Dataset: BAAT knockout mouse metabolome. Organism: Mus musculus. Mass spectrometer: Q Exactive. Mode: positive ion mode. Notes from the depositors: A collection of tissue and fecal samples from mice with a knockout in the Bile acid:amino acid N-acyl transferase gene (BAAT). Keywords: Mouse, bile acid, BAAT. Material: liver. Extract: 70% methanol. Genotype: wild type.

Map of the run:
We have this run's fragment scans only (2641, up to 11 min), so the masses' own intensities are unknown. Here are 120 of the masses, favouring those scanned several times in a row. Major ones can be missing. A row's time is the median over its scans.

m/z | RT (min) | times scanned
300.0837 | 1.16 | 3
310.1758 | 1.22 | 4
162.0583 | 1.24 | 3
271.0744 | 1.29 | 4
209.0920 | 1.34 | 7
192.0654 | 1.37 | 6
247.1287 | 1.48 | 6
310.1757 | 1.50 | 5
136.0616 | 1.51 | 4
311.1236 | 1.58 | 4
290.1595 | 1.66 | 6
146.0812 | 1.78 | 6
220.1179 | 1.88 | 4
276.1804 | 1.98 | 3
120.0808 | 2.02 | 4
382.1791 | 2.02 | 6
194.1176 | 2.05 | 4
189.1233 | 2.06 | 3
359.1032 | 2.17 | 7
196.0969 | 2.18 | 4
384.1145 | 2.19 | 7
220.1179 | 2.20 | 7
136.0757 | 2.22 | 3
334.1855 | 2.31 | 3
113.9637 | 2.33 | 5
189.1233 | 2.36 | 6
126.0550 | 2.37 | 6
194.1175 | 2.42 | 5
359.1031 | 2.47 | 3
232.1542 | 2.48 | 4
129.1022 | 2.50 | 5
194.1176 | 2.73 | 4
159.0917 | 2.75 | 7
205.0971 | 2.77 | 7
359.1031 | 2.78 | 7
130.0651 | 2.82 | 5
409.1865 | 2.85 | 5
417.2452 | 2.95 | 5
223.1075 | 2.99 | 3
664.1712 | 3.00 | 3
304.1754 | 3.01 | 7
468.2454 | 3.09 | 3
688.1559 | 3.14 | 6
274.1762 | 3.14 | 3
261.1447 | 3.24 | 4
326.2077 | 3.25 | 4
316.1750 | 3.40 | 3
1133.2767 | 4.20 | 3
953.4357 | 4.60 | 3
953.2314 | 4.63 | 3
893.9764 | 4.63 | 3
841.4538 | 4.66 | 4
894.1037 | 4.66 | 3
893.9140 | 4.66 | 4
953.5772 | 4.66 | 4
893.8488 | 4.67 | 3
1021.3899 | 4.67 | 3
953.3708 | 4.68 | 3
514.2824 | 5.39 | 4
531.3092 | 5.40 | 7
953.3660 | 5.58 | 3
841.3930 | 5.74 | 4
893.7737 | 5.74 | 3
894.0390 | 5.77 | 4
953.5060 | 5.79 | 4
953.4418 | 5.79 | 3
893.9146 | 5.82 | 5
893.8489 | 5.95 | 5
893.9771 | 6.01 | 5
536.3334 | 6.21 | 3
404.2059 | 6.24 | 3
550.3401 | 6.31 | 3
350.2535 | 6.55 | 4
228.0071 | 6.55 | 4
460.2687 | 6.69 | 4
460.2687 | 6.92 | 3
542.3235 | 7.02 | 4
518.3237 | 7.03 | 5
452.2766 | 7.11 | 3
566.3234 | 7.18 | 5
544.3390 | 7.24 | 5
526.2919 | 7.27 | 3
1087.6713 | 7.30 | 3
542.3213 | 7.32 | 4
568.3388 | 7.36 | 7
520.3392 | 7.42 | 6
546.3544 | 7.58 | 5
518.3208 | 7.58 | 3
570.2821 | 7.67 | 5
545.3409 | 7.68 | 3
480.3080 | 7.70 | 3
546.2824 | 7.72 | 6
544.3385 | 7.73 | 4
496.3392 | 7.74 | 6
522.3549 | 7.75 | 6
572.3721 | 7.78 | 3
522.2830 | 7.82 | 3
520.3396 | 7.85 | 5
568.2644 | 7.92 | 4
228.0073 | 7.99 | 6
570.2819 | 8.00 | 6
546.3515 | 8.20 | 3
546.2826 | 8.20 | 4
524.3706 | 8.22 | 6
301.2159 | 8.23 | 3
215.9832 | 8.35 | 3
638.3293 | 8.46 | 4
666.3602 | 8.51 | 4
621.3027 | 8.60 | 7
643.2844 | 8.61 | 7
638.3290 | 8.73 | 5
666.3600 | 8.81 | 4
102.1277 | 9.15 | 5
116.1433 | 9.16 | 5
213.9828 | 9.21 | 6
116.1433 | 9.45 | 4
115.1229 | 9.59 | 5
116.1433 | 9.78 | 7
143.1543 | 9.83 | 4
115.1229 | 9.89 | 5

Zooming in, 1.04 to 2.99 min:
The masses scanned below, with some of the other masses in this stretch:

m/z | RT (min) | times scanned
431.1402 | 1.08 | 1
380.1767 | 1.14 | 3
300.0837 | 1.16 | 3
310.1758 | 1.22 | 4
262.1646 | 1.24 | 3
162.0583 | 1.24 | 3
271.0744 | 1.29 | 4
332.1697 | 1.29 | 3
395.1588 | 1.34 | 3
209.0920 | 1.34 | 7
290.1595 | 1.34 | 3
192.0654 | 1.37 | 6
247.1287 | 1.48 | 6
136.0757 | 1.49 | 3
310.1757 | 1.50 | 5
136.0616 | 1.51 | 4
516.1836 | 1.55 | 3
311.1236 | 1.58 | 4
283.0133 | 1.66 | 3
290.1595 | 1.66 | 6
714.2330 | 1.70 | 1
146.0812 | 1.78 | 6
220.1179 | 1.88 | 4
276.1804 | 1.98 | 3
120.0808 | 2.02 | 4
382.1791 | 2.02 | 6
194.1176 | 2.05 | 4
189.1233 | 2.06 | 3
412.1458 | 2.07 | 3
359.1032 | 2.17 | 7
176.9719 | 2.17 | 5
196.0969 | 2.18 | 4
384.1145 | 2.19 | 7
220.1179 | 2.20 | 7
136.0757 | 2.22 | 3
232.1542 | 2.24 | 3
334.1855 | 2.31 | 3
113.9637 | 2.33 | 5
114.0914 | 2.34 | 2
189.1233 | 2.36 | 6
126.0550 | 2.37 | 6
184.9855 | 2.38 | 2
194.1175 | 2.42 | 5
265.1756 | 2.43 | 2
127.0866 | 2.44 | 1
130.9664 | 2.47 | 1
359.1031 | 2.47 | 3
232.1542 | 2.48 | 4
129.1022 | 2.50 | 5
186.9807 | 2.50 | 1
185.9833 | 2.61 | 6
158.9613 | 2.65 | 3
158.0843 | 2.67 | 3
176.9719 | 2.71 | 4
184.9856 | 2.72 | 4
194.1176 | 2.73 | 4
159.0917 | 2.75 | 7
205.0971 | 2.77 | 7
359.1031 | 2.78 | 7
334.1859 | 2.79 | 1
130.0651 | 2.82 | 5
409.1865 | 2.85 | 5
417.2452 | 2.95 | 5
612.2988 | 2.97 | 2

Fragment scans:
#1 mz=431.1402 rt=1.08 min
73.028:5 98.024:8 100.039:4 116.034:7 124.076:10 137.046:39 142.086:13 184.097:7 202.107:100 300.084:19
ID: Formula candidates: C16H23N4O10+ 0.63. If right, neutral C16H22N4O10, [M+H]+. Under C16H23N4O10+: assigned product ions: 202.107 C9H16NO4+, 184.097 C9H14NO3+, 142.086 C7H12NO2+, 137.046 C5H5N4O+, 124.076 C7H10NO+, 116.034 C4H6NO3+, 100.039 C4H6NO2+, 98.024 C4H4NO2+, 73.028 C3H5O2+. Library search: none.

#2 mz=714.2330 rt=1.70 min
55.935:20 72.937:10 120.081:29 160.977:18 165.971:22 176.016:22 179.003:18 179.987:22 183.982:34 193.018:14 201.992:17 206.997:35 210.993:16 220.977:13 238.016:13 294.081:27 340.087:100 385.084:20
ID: By mass alone: 120.081 C8H10N+. Formula: undetermined. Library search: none.

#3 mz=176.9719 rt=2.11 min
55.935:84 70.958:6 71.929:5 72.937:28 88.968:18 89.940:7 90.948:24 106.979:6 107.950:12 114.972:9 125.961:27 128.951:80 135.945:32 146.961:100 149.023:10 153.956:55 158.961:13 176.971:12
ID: Likely inorganic or metal-containing ion. Confidence 0.80.

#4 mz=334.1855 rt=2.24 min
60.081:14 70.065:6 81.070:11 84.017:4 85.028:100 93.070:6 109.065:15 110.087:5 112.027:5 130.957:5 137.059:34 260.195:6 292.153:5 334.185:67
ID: Tentatively the lipid CAR 8:1;O3 (C15H27NO7, [M+H]+). Confidence 0.83.
Annotated peaks: 60.081 C3H10N+; 70.065 C4H8N+; 81.070 C6H9+; 85.028 C4H5O2+; 93.070 C7H9+; 109.065 C7H9O+; 137.059 C8H9O2+; 334.185 C15H28NO7+ precursor

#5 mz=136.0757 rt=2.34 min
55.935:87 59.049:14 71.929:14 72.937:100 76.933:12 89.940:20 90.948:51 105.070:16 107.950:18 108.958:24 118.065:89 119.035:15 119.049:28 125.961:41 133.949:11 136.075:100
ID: Ion formula C8H10NO+; adduct and structure open. May be an in-source fragment.

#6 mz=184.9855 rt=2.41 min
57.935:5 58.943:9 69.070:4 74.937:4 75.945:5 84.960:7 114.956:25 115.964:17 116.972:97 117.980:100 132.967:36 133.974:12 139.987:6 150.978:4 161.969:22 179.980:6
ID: Likely inorganic or metal-containing ion. Confidence 0.80.

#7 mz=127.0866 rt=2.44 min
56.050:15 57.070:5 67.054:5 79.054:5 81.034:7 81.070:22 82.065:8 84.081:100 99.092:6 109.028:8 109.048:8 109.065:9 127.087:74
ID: Likely formula C6H10N2O ([M+H]+, ion C6H11N2O+). Confidence 0.82.
Annotated peaks: 56.050 C3H6N+ (loss of C3H5NO); 57.070 C4H9+ (loss of C2H2N2O); 67.054 C5H7+ (loss of CH4N2O); 81.034 C5H5O+ (loss of CH6N2); 82.065 C5H8N+ (loss of CH3NO); 84.081 C5H10N+ (loss of HNCO); 99.092 C5H11N2+ (loss of CO); 127.087 C6H11N2O+ precursor
Possible structures for C6H10N2O [M+H]+ (probability): C=CC1NC(=O)NC1C (in silico), p=11%; 5,6-dimethyl-3,4-dihydro-1H-pyrimidin-2-one, CC1=C(C)NC(=O)NC1, p=7%; 4-ethyl-5,6-dihydro-1H-pyrimidin-2-one, CCC1=NC(=O)NCC1, p=5%; 3,3a,4,5,6,6a-hexahydro-1H-cyclopenta[d]imidazol-2-one, O=C1NC2CCCC2N1, p=5%; not listed, p=72%

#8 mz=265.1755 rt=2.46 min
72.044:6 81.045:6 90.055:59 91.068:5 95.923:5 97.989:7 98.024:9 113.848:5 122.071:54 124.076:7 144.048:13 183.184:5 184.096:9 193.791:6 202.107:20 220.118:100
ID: Likely formula C11H21NO5 ([M+NH4]+, ion C11H25N2O5+). Confidence 0.83. Likely class: Carboxylic acids and derivatives.
Annotated peaks: 72.044 C3H6NO+; 81.045 C4H5N2+; 90.055 C3H8NO2+; 98.024 C4H4NO2+; 184.096 C9H14NO3+; 202.107 C9H16NO4+; 220.118 C9H18NO5+ (loss of C2H7N)
Possible structures for C11H21NO5 [M+NH4]+ (probability): CCOC(=O)CCNC(=O)C(O)C(C)(C)CO, p=18%; CCOCC(C)(C)C(O)C(=O)NCCC(=O)O, p=4%; not listed, p=78%

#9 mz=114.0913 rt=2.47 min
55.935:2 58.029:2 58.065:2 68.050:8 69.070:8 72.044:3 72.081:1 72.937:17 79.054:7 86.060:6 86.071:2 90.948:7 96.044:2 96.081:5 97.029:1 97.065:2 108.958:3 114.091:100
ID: Likely formula C6H11NO ([M+H]+, ion C6H12NO+). Confidence 0.73.
Annotated peaks: 58.029 C2H4NO+ (loss of C4H8); 58.065 C3H8N+ (loss of C3H4O); 68.050 C4H6N+ (loss of C2H6O); 69.070 C5H9+ (loss of CH3NO); 72.044 C3H6NO+ (loss of C3H6); 72.081 C4H10N+ (loss of C2H2O); 79.054 C6H7+ (loss of H2O + NH3); 86.060 C4H8NO+ (loss of C2H4); 96.081 C6H10N+ (loss of H2O); 97.065 C6H9O+ (loss of NH3); 114.091 C6H12NO+ precursor
Possible structures for C6H11NO [M+H]+ (probability): Caprolactam, OC1=NCCCCC1, p=43%; cyclopentanecarboxamide, NC(=O)C1CCCC1, p=3%; 2-hydroxyhexanenitrile, CCCCC(O)C#N, p=3%; not listed, p=51%

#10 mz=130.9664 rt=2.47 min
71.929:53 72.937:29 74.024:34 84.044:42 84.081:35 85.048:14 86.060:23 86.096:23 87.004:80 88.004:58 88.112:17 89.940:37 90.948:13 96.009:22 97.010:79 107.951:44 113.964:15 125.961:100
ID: Reads as iron adduct ion (FeC2H5NO2+). Confidence 0.97.

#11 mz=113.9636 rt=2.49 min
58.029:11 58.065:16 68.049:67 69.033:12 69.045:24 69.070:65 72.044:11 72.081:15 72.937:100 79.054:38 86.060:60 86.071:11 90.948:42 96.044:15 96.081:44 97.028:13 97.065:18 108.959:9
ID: Reads as iron adduct ion (FeC2H4NO+). Confidence 0.97.

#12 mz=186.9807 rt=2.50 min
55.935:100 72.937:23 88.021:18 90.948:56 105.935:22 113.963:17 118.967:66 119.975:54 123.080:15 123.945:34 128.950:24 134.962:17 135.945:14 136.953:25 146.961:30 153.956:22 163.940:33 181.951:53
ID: Likely inorganic or metal-containing ion. Confidence 0.80.

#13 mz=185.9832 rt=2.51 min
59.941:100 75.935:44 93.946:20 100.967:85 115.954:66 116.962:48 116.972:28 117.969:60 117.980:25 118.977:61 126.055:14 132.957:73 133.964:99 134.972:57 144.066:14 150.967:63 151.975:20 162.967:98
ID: Likely inorganic or metal-containing ion. Confidence 0.80.

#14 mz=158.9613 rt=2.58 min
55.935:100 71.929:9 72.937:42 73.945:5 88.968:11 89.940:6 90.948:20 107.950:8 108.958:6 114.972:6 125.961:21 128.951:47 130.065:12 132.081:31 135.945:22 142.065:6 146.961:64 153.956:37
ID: Likely salt cluster ion. Confidence 0.80.

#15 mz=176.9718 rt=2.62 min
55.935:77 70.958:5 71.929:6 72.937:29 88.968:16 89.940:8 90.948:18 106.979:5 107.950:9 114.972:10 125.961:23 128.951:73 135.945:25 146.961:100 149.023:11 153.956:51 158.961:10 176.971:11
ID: Likely inorganic or metal-containing ion. Confidence 0.80.

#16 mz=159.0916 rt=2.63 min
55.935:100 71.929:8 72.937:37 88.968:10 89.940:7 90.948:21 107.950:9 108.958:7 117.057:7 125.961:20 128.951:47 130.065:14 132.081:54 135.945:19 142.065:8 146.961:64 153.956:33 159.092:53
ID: Likely inorganic or metal-containing ion. Confidence 0.80.

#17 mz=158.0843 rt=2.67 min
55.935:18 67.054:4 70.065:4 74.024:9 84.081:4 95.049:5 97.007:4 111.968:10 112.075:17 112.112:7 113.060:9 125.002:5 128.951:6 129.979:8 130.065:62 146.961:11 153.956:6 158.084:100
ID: By mass alone: 130.065 C9H8N+. Formula: undetermined. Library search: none.

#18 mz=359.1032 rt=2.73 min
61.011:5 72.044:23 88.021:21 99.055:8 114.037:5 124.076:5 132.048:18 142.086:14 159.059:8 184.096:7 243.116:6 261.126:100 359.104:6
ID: Likely Phosphopantetheine, CC(C)(COP(=O)(O)O)C(O)C(=O)NCCC(=O)NCCS (C11H23N2O7PS, [M+H]+). Confidence 0.80. Likely class: Organic phosphoric acids and derivatives.
Annotated peaks: 61.011 C2H5S+; 72.044 C3H6NO+; 88.021 C3H6NS+; 99.055 C4H7N2O+; 114.037 C5H8NS+; 124.076 C7H10NO+; 132.048 C5H10NOS+ from *CCC(=O)NCCS; 142.086 C7H12NO2+; 159.059 C6H11N2OS+; 184.096 C9H14NO3+; 261.126 C11H21N2O3S+ from *CC(C)(C)C(O)C(=O)NCCC(=O)NCCS; 359.104 C11H24N2O7PS+ precursor
Possible structures for C11H23N2O7PS [M+H]+ (probability): Phosphopantetheine, CC(C)(COP(=O)(O)O)C(O)C(=O)NCCC(=O)NCCS, p=80%; not listed, p=20%

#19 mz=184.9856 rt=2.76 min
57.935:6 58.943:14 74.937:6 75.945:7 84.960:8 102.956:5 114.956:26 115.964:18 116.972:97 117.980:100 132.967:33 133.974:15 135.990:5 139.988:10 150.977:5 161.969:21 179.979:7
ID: Likely inorganic or metal-containing ion. Confidence 0.80.

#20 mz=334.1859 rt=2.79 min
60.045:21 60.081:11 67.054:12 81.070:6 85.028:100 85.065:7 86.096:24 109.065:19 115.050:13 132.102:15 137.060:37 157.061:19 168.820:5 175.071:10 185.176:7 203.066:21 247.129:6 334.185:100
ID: Likely the lipid CAR 8:1;O3 (C15H27NO7, [M+H]+). Confidence 0.74.
Annotated peaks: 60.045 C2H6NO+; 60.081 C3H10N+; 67.054 C5H7+; 81.070 C6H9+; 85.028 C4H5O2+; 85.065 C5H9O+; 86.096 C5H12N+; 109.065 C7H9O+; 132.102 C6H14NO2+; 137.060 C8H9O2+; 334.185 C15H28NO7+ precursor

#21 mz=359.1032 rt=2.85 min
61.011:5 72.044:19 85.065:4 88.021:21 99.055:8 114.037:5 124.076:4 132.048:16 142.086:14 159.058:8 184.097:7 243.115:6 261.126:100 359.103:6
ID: Likely Phosphopantetheine, CC(C)(COP(=O)(O)O)C(O)C(=O)NCCC(=O)NCCS (C11H23N2O7PS, [M+H]+). Confidence 0.80. Likely class: Organic phosphoric acids and derivatives.
Annotated peaks: 61.011 C2H5S+; 72.044 C3H6NO+; 85.065 C5H9O+; 88.021 C3H6NS+; 99.055 C4H7N2O+; 114.037 C5H8NS+; 124.076 C7H10NO+; 132.048 C5H10NOS+ from *CCC(=O)NCCS; 142.086 C7H12NO2+; 159.058 C6H11N2OS+; 184.097 C9H14NO3+; 261.126 C11H21N2O3S+ from *CC(C)(C)C(O)C(=O)NCCC(=O)NCCS; 359.103 C11H24N2O7PS+ precursor
Possible structures for C11H23N2O7PS [M+H]+ (probability): Phosphopantetheine, CC(C)(COP(=O)(O)O)C(O)C(=O)NCCC(=O)NCCS, p=80%; not listed, p=20%

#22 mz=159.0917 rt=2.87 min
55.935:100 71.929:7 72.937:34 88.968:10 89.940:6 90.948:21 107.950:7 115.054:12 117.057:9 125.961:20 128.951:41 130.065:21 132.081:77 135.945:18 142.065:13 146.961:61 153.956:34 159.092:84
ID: Likely inorganic or metal-containing ion. Confidence 0.80.

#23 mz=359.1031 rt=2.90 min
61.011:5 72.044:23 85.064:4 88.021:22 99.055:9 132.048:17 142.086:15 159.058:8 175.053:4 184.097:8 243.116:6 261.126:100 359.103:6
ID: Likely Phosphopantetheine, CC(C)(COP(=O)(O)O)C(O)C(=O)NCCC(=O)NCCS (C11H23N2O7PS, [M+H]+). Confidence 0.80. Likely class: Organic phosphoric acids and derivatives.
Annotated peaks: 61.011 C2H5S+; 72.044 C3H6NO+; 85.064 C5H9O+; 88.021 C3H6NS+; 99.055 C4H7N2O+; 132.048 C5H10NOS+ from *CCC(=O)NCCS; 142.086 C7H12NO2+; 159.058 C6H11N2OS+; 175.053 C6H11N2O2S+ from *C(=O)NCCC(=O)NCCS; 184.097 C9H14NO3+; 261.126 C11H21N2O3S+ from *CC(C)(C)C(O)C(=O)NCCC(=O)NCCS; 359.103 C11H24N2O7PS+ precursor
Possible structures for C11H23N2O7PS [M+H]+ (probability): Phosphopantetheine, CC(C)(COP(=O)(O)O)C(O)C(=O)NCCC(=O)NCCS, p=80%; not listed, p=20%

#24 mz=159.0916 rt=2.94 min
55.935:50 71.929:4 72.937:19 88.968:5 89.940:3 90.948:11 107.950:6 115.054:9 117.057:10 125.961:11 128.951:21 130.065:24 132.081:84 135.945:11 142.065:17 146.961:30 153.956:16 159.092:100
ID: Tentative composition C10H11N2+.

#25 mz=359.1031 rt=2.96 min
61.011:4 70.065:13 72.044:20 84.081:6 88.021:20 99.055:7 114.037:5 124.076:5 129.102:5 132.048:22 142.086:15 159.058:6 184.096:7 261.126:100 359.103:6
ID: Likely Phosphopantetheine, CC(C)(COP(=O)(O)O)C(O)C(=O)NCCC(=O)NCCS (C11H23N2O7PS, [M+H]+). Confidence 0.80. Likely class: Organic phosphoric acids and derivatives.
Annotated peaks: 61.011 C2H5S+; 70.065 C4H8N+; 72.044 C3H6NO+; 84.081 C5H10N+; 88.021 C3H6NS+; 99.055 C4H7N2O+; 114.037 C5H8NS+; 124.076 C7H10NO+; 129.102 C6H13N2O+; 132.048 C5H10NOS+ from *CCC(=O)NCCS; 142.086 C7H12NO2+; 159.058 C6H11N2OS+; 184.096 C9H14NO3+; 261.126 C11H21N2O3S+ from *CC(C)(C)C(O)C(=O)NCCC(=O)NCCS; 359.103 C11H24N2O7PS+ precursor
Possible structures for C11H23N2O7PS [M+H]+ (probability): Phosphopantetheine, CC(C)(COP(=O)(O)O)C(O)C(=O)NCCC(=O)NCCS, p=80%; not listed, p=20%

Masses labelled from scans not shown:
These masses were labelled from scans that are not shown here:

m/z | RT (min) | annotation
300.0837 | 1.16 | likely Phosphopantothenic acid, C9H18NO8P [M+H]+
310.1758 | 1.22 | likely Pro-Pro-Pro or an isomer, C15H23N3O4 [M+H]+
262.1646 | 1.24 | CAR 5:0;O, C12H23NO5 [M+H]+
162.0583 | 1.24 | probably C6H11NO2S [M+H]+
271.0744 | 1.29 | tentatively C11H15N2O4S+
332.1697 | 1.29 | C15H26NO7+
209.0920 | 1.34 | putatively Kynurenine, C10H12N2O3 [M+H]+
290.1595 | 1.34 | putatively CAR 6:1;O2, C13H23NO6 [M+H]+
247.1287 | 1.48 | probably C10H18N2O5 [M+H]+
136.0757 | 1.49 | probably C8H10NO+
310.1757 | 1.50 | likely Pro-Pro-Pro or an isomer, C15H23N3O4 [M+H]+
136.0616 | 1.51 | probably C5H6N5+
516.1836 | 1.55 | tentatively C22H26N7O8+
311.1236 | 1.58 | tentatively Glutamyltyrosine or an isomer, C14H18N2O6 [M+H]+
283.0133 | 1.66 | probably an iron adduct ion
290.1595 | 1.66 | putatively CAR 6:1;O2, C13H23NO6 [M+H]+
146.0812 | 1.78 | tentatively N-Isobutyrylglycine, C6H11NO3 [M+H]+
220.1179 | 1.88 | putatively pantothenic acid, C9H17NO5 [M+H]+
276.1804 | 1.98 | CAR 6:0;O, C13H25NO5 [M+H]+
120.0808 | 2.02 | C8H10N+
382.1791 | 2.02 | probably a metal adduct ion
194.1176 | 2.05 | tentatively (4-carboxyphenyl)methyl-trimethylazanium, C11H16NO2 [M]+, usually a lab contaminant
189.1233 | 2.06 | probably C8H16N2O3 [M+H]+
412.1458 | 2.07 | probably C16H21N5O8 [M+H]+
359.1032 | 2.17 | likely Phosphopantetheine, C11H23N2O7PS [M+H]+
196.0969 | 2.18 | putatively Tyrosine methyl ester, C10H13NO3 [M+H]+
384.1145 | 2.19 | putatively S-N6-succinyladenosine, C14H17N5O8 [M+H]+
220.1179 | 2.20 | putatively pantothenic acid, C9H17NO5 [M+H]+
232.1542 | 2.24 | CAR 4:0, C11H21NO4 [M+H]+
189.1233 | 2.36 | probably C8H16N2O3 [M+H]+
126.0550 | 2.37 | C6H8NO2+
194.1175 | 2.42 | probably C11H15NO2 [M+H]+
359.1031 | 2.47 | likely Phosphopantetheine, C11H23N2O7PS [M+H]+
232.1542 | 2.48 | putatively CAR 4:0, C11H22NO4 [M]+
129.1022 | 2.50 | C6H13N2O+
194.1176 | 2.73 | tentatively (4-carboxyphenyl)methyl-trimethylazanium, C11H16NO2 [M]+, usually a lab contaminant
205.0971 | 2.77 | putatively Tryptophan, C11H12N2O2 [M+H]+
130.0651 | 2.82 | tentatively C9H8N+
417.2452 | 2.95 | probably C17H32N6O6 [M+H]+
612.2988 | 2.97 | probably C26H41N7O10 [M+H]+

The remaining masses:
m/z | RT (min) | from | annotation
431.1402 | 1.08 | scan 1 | unassigned
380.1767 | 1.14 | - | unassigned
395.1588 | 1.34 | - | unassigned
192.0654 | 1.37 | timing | probably [M+H-NH3]+ of the molecule that gives 209.0920 (putatively Kynurenine)
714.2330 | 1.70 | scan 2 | unassigned
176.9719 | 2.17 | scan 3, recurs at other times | probably an inorganic or metal-containing ion (perhaps background, or a peak's tail)
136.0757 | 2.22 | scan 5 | probably C8H10NO+
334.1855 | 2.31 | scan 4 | tentatively CAR 8:1;O3, C15H27NO7 [M+H]+
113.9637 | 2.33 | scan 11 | probably an iron adduct ion
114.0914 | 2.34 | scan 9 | probably C6H11NO [M+H]+
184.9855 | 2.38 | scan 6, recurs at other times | probably an inorganic or metal-containing ion (perhaps background, or a peak's tail)
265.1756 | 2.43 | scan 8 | probably C11H21NO5 [M+NH4]+
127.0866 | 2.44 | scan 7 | probably C6H10N2O [M+H]+
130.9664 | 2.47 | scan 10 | probably an iron adduct ion
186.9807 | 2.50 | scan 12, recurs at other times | probably an inorganic or metal-containing ion (perhaps background, or a peak's tail)
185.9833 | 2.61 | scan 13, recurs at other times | probably an inorganic or metal-containing ion (perhaps background, or a peak's tail)
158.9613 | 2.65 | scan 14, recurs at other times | probably a salt cluster ion (perhaps background, or a peak's tail)
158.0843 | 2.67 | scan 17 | unassigned
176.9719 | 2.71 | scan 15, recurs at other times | probably an inorganic or metal-containing ion (perhaps background, or a peak's tail)
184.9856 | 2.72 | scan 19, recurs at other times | probably an inorganic or metal-containing ion (perhaps background, or a peak's tail)
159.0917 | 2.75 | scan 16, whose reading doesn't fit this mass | unassigned
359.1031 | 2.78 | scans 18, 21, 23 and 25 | likely Phosphopantetheine, C11H23N2O7PS [M+H]+
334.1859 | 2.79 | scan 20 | likely CAR 8:1;O3, C15H27NO7 [M+H]+
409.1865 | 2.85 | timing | probably [2M+H]+ of the molecule that gives 205.0971 (putatively Tryptophan)

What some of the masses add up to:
- At 1.34 min, 2 masses probably come from one molecule, putatively Kynurenine (C10H12N2O3): 209.0920 [M+H]+ and 192.0654 [M+H-NH3]+.
- At 2.77 min, 2 masses probably come from one molecule, putatively Tryptophan (C11H12N2O2): 205.0971 [M+H]+ and 409.1865 [2M+H]+.